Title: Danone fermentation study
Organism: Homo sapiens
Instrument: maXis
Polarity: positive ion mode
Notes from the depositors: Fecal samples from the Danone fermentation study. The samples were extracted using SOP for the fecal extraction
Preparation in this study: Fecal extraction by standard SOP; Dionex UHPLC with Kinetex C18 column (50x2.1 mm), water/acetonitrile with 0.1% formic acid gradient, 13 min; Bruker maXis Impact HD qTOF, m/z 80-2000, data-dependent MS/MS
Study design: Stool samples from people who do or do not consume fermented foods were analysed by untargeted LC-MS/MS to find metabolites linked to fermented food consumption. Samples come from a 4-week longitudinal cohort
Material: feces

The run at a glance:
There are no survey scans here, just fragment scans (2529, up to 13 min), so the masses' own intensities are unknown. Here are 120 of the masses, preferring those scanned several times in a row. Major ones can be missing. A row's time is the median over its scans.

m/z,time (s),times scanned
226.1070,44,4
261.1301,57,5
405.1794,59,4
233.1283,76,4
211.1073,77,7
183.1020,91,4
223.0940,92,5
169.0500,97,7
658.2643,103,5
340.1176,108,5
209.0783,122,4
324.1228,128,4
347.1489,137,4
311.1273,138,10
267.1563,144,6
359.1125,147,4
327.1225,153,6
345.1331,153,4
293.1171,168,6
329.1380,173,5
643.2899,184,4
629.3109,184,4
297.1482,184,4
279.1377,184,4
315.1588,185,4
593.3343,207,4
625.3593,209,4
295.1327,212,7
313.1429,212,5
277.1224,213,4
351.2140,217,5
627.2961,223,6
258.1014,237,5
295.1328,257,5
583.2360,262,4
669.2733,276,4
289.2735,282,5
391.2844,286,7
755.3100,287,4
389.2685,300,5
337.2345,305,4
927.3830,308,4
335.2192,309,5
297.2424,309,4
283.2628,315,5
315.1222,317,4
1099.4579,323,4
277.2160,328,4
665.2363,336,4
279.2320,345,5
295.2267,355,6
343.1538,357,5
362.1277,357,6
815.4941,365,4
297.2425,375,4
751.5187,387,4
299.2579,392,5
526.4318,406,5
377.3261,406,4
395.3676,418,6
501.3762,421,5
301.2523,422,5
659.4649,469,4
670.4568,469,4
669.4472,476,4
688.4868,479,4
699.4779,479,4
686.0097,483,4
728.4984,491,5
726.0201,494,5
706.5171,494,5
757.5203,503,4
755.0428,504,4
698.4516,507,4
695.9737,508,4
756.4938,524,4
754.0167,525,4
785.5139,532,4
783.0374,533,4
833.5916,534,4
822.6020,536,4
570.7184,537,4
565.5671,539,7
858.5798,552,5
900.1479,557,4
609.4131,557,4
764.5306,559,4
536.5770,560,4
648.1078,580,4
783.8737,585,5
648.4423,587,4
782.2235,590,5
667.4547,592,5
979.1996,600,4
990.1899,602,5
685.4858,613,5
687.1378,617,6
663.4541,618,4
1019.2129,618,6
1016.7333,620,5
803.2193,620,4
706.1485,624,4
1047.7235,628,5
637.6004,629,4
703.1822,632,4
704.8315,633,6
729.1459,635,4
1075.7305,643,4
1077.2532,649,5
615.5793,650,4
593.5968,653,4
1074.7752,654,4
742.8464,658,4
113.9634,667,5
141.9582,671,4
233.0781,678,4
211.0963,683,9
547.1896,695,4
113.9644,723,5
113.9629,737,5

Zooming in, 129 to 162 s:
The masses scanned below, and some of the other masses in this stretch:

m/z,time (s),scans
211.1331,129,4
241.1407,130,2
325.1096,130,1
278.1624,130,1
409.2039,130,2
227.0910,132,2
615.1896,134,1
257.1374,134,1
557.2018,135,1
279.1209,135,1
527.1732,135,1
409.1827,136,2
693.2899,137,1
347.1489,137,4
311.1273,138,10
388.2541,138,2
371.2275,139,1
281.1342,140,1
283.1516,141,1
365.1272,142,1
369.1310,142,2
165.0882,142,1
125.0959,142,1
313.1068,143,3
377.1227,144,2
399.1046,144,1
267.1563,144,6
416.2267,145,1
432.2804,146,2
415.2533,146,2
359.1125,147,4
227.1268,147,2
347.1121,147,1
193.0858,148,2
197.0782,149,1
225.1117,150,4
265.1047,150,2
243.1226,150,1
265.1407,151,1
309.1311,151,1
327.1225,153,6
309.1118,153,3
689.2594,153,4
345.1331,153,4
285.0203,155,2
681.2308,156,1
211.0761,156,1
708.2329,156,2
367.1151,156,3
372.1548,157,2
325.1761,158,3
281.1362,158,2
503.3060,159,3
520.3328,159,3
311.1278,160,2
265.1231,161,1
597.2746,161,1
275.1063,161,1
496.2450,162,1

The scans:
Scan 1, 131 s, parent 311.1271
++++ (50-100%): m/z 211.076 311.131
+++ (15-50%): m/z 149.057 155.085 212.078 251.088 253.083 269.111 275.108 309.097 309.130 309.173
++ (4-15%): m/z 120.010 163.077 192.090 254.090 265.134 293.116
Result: Precursor loses H2O to 293.116. Low-mass fragments fit 155.085 C12H11+.

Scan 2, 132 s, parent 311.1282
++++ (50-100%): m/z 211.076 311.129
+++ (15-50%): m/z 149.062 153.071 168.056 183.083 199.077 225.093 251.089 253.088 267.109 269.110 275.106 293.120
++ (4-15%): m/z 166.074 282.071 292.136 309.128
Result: Ion formula probably C19H19O4+. A better scan would help confirm this.

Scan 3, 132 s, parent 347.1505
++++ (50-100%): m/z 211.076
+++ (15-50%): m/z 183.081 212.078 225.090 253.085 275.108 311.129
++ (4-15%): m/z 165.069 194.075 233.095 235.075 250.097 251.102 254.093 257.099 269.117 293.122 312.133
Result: Precursor loses 2 H2O to 311.129. Tentatively Oc1ccc2cc1-c1cc(ccc1O)CC(O)C(O)CC(O)C(O)C2 or a related isomer (C19H22O6, [M+H]+). (p = 0.50).
Structure candidates for C19H22O6 [M+H]+, most likely first:
Oc1ccc2cc1-c1cc(ccc1O)CC(O)C(O)CC(O)C(O)C2: 0.35
Oc1ccc2cc1-c1cc(ccc1O)CC(O)C(O)C(O)CC(O)C2: 0.11
not listed: 0.54

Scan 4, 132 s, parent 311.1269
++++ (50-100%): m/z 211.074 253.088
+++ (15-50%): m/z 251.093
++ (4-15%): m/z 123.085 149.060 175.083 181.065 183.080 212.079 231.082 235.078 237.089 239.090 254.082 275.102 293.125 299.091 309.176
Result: Comes out with scan 3, and the two masses fit one molecule, C19H22O6, as [M+H]+ there and [M+H-2H2O]+ here. So this ion is probably C19H19O4+.

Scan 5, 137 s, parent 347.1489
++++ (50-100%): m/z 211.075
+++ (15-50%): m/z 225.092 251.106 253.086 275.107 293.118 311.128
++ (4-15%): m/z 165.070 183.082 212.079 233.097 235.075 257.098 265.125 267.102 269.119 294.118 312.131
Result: Precursor loses 2 H2O to 311.128, 3 H2O to 293.118. Tentatively Oc1ccc2cc1-c1cc(ccc1O)CC(O)C(O)CC(O)C(O)C2 or a related isomer (C19H22O6, [M+H]+). (p = 0.51).
Structure candidates for C19H22O6 [M+H]+, most likely first:
Oc1ccc2cc1-c1cc(ccc1O)CC(O)C(O)CC(O)C(O)C2: 0.35
Oc1ccc2cc1-c1cc(ccc1O)CC(O)C(O)C(O)CC(O)C2: 0.11
not listed: 0.54

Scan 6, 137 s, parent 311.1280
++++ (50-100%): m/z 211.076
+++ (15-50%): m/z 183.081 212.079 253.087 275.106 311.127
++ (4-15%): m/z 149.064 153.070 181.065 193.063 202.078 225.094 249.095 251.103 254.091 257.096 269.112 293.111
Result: Elutes with scan 3, and the two masses fit one molecule, C19H22O6, as [M+H]+ there and [M+H-2H2O]+ here. So this ion is probably C19H19O4+.

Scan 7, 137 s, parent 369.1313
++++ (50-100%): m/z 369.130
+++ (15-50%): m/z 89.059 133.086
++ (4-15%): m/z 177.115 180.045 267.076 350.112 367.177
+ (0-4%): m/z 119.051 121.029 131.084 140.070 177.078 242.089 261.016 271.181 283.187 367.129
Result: Appears at about the same time as scan 3, and together they fit one molecule, C19H22O6, as [M+H]+ there and [M+Na]+ here. That would make the ion C19H22NaO6+.

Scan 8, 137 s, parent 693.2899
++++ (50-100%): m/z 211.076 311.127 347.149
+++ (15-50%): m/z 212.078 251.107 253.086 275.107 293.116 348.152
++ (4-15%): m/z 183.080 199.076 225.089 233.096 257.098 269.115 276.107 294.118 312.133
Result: Appears at about the same time as scan 3, and the two masses fit one molecule, C19H22O6, as [M+H]+ there and [2M+H]+ here. The ion is then C38H45O12+.

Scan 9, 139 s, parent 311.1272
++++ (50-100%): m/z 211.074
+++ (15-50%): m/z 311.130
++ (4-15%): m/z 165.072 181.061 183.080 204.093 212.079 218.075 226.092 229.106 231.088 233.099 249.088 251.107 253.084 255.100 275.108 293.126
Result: Appears at about the same time as scan 3, and the two masses fit one molecule, C19H22O6, as [M+H]+ there and [M+H-2H2O]+ here. That would make the ion C19H19O4+.

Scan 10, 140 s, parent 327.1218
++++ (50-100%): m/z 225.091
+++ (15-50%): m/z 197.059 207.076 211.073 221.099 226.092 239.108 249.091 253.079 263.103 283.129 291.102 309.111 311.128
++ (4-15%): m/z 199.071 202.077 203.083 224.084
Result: Precursor loses H2O to 309.111. C19H19O5+; most likely C19H18O5 as [M+H]+. No structure assigned.

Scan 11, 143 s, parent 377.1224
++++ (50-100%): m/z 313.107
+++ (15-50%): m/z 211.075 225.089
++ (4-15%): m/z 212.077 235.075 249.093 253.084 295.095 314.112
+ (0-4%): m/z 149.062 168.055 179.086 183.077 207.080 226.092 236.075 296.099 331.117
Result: Precursor loses CH2O2 + H2O to 313.107. Assigned ions: 313.107 C18H17O5+, 295.095 C18H15O4+, 253.084 C16H13O3+, 211.075 C14H11O2+. C19H21O8+; most likely C19H20O8 as [M+H]+. No structure assigned. (p = 0.73)

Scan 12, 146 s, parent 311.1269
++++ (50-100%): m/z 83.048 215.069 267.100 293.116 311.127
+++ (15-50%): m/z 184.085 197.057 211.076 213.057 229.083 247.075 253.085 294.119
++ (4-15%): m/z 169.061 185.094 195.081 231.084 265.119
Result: This mass peaks at the same time as that of scan 3, and together they fit one molecule, C19H22O6, as [M+H]+ there and [M+H-2H2O]+ here. That would make the ion C19H19O4+.

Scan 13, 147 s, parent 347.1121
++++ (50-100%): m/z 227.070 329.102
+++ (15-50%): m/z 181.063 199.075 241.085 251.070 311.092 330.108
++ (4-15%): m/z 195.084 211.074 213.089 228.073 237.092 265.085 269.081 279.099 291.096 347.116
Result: Precursor loses H2O to 329.102. Fragments: 329.102 C18H17O6+, 311.092 C18H15O5+, 251.070 C16H11O3+, 241.085 C15H13O3+, 227.070 C14H11O3+, 199.075 C13H11O2+. C18H19O7+; most likely C18H18O7 as [M+H]+. No structure assigned. (p = 0.85).
Structure candidates for C18H18O7 [M+H]+, most likely first:
CCCC1OC(CC(=O)O)CC23OC12C(=O)c1c(O)cccc1C3=O: 0.16
O=C(O)CCCC1=C(CCCC(=O)O)C(=O)c2c(O)cccc2C1=O: 0.04
CCCC1OC2CC(=O)OC2C2C(=O)c3cccc(O)c3C(=O)C12O (in silico): 0.03
not listed: 0.77

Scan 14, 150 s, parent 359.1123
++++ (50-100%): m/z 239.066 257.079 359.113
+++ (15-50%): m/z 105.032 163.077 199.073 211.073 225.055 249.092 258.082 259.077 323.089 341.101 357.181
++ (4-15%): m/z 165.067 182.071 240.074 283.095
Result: Precursor loses H2O to 341.101. Ion formula probably C19H19O7+. A better scan would help confirm this.

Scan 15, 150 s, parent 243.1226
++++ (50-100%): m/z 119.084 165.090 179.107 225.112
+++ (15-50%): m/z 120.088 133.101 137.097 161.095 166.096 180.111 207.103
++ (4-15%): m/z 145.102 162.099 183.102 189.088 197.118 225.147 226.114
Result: Fragment formulas: 225.112 C12H17O4+, 179.107 C11H15O2+. C12H19O5+; most likely C12H18O5 as [M+H]+. No structure assigned. (p = 0.96).
Structure candidates for C12H18O5 [M+H]+, most likely first:
O=C(O)CCC12CCCCC1(O)OC(=O)CC2: 0.10
O=C(O)CCC1(CCC(=O)O)CCCCC1=O: 0.09
O=C(O)CCCCC1C(=O)CCC1CC(=O)O (in silico): 0.07
CC1CCC(CC(=O)O)C(CCC(=O)O)C1=O: 0.05
3-[3-(2-carboxyethyl)-2-oxocyclohexyl]propanoic acid, O=C(O)CCC1CCCC(CCC(=O)O)C1=O: 0.04
not listed: 0.65

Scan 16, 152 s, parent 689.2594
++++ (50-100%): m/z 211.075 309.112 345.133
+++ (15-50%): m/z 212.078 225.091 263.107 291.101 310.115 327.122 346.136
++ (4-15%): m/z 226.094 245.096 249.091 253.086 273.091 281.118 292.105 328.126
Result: Composition C38H41O12+; not identified further. (p = 0.95)

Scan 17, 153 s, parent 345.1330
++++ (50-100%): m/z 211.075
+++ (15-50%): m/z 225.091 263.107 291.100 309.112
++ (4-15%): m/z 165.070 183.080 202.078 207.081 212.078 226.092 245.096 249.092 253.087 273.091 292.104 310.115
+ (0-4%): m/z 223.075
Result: Assigned ions: 309.112 C19H17O4+, 225.091 C15H13O2+, 211.075 C14H11O2+. Composition C19H21O6+; not identified further. (p = 0.98)

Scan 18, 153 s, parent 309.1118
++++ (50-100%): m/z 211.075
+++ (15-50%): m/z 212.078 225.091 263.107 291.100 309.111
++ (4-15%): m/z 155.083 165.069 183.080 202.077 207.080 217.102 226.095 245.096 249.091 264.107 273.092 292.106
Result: This mass peaks at the same time as that of scan 10, and together they fit one molecule, C19H18O5, as [M+H]+ there and [M+H-H2O]+ here. That would make the ion C19H17O4+.

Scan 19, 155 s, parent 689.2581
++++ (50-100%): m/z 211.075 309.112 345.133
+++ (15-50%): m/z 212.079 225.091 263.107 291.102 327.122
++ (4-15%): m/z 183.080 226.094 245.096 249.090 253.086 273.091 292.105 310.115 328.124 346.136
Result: Assigned ions: 309.112 C19H17O4+, 211.075 C14H11O2+. Composition C38H41O12+; not identified further. (p = 0.95)

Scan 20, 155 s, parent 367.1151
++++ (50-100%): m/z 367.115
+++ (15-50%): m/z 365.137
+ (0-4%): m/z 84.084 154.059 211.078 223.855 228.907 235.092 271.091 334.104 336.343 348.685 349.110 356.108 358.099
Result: Composition C19H20NaO6+; not identified further. This ion alone may not settle the call.

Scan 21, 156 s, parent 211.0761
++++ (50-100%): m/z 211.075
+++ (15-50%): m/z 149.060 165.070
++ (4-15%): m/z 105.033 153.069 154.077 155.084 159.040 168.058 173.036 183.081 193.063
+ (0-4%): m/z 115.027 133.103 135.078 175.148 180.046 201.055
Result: Precursor loses CO to 183.081, CH2O2 to 165.070. Composition C14H11O2+; not identified further. May be an in-source fragment.

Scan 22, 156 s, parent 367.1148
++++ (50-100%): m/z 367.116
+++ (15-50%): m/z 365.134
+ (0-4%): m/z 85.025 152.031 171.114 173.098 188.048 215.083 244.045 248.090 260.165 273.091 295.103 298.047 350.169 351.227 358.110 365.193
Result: Composition C19H20NaO6+; not identified further. This ion alone may not settle the call.

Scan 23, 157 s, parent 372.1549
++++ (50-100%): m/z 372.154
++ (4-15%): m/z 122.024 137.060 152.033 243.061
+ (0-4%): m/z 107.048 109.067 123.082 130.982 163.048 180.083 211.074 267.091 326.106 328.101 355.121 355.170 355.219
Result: Ion formula probably C19H22N3O5+.

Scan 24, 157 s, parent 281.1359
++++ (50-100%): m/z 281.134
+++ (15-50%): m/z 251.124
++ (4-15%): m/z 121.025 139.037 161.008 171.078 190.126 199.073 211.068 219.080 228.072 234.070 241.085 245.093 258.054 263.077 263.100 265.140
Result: Unassigned.

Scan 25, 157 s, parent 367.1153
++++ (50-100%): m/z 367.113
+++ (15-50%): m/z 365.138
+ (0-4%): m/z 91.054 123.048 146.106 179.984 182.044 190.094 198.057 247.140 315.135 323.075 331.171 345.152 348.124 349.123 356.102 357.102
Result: Composition C19H20NaO6+; not identified further. This ion alone may not settle the call.

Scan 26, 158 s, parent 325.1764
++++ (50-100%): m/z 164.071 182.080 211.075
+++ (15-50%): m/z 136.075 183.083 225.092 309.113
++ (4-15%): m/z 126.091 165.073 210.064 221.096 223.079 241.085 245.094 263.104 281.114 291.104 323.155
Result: Likely calcium adduct ion: CaC12H31NO6+. (p = 0.52)

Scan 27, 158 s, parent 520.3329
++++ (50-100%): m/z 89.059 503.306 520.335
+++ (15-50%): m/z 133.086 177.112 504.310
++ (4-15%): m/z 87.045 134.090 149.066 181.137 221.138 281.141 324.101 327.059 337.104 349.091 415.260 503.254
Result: Precursor loses NH3 to 503.306. Likely undecaethylene glycol, OCCOCCOCCOCCOCCOCCOCCOCCOCCOCCOCCO (C22H46O12, [M+NH4]+). (p = 0.82). Class: Organooxygen compounds.
Structure candidates for C22H46O12 [M+NH4]+, most likely first:
undecaethylene glycol, OCCOCCOCCOCCOCCOCCOCCOCCOCCOCCOCCO: 0.82
not listed: 0.18

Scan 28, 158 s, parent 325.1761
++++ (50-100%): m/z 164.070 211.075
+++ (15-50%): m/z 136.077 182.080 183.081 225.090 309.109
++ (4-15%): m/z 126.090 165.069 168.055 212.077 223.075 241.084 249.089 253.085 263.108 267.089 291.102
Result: Likely calcium adduct ion: CaC12H31NO6+. (p = 0.52)

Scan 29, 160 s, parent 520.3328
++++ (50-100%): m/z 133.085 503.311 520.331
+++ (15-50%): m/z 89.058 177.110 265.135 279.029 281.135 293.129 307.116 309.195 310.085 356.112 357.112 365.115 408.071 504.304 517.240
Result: Ion formula probably C22H50NO12+.

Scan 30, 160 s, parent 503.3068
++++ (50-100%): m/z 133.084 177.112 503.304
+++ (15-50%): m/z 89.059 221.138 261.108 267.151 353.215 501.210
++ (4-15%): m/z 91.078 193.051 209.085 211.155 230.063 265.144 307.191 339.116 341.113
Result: Elutes with scan 27, and the two masses fit one molecule, C22H46O12, as [M+NH4]+ there and [M+H]+ here. The ion is then C22H47O12+.

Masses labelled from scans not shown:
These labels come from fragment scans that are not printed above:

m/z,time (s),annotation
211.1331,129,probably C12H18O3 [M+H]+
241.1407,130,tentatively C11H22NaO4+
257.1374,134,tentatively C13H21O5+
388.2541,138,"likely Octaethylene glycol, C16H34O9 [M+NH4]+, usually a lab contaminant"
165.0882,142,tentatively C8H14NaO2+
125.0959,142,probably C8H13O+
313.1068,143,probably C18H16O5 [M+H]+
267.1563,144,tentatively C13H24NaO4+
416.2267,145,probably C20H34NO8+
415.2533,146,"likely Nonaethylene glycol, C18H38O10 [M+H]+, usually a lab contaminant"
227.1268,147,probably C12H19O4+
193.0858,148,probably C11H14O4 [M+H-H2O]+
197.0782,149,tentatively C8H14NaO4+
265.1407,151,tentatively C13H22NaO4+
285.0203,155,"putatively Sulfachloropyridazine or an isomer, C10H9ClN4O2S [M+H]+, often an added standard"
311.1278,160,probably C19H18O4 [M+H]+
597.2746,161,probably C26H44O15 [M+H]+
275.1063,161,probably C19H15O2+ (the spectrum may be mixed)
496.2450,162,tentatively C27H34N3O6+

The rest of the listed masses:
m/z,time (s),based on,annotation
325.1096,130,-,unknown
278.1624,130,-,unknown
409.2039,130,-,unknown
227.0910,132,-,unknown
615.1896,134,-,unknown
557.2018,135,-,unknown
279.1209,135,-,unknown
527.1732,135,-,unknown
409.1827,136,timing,"probably [M+K]+ of the molecule that gives 388.2541 (likely Octaethylene glycol), usually a lab contaminant"
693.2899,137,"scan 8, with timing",probably [2M+H]+ of the molecule that gives 347.1489 (tentatively Oc1ccc2cc1-c1cc(ccc1O)CC(O)C(O)CC(O)C(O)C2 or an isomer)
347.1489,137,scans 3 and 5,"tentatively Oc1ccc2cc1-c1cc(ccc1O)CC(O)C(O)CC(O)C(O)C2 or an isomer, C19H22O6 [M+H]+"
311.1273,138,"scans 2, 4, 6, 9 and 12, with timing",probably [M+H-2H2O]+ of the molecule that gives 347.1489 (tentatively Oc1ccc2cc1-c1cc(ccc1O)CC(O)C(O)CC(O)C(O)C2 or an isomer)
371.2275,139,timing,"probably [M+H]+ of the molecule that gives 388.2541 (likely Octaethylene glycol), usually a lab contaminant"
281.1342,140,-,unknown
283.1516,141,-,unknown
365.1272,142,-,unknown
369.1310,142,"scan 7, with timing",probably [M+Na]+ of the molecule that gives 347.1489 (tentatively Oc1ccc2cc1-c1cc(ccc1O)CC(O)C(O)CC(O)C(O)C2 or an isomer)
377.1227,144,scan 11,probably C19H20O8 [M+H]+
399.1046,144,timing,probably [M+Na]+ of the molecule that gives 377.1227 (C19H20O8)
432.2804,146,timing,"probably [M+NH4]+ of the molecule that gives 415.2533 (likely Nonaethylene glycol), usually a lab contaminant"
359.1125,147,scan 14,tentatively C19H19O7+
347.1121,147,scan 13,probably C18H18O7 [M+H]+
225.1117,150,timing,probably [M+H-H2O]+ of the molecule that gives 243.1226 (C12H18O5)
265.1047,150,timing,probably [M+Na]+ of the molecule that gives 243.1226 (C12H18O5)
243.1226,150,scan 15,probably C12H18O5 [M+H]+
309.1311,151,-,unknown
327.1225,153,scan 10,probably C19H18O5 [M+H]+
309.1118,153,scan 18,C19H17O4+
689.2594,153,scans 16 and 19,C38H41O12+
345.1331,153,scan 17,C19H21O6+
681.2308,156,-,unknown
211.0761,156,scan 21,probably C14H11O2+
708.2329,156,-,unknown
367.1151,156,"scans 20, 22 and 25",probably C19H20NaO6+
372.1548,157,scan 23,tentatively C19H22N3O5+
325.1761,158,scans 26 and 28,probably a calcium adduct ion
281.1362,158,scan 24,unknown
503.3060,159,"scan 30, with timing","probably [M+H]+ of the molecule that gives 520.3328 (likely undecaethylene glycol), usually a lab contaminant"
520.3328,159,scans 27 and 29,"likely undecaethylene glycol, C22H46O12 [M+NH4]+, usually a lab contaminant"
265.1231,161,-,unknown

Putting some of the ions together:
- At 137 s, 4 masses probably come from one molecule, tentatively Oc1ccc2cc1-c1cc(ccc1O)CC(O)C(O)CC(O)C(O)C2 or an isomer (C19H22O6): 347.1489 [M+H]+, 369.1310 [M+Na]+, 311.1273 [M+H-2H2O]+ and 693.2899 [2M+H]+.
- At 138 s, 3 masses probably come from one molecule, likely Octaethylene glycol (C16H34O9), usually a lab contaminant: 388.2541 [M+NH4]+, 371.2275 [M+H]+ and 409.1827 [M+K]+.
- At 144 s, 2 masses probably come from one molecule, C19H20O8: 377.1227 [M+H]+ and 399.1046 [M+Na]+.
- At 146 s, 2 masses probably come from one molecule, likely Nonaethylene glycol (C18H38O10), usually a lab contaminant: 415.2533 [M+H]+ and 432.2804 [M+NH4]+.
- At 150 s, 3 masses probably come from one molecule, C12H18O5: 243.1226 [M+H]+, 265.1047 [M+Na]+ and 225.1117 [M+H-H2O]+.
- At 159 s, 2 masses probably come from one molecule, likely undecaethylene glycol (C22H46O12), usually a lab contaminant: 520.3328 [M+NH4]+ and 503.3060 [M+H]+.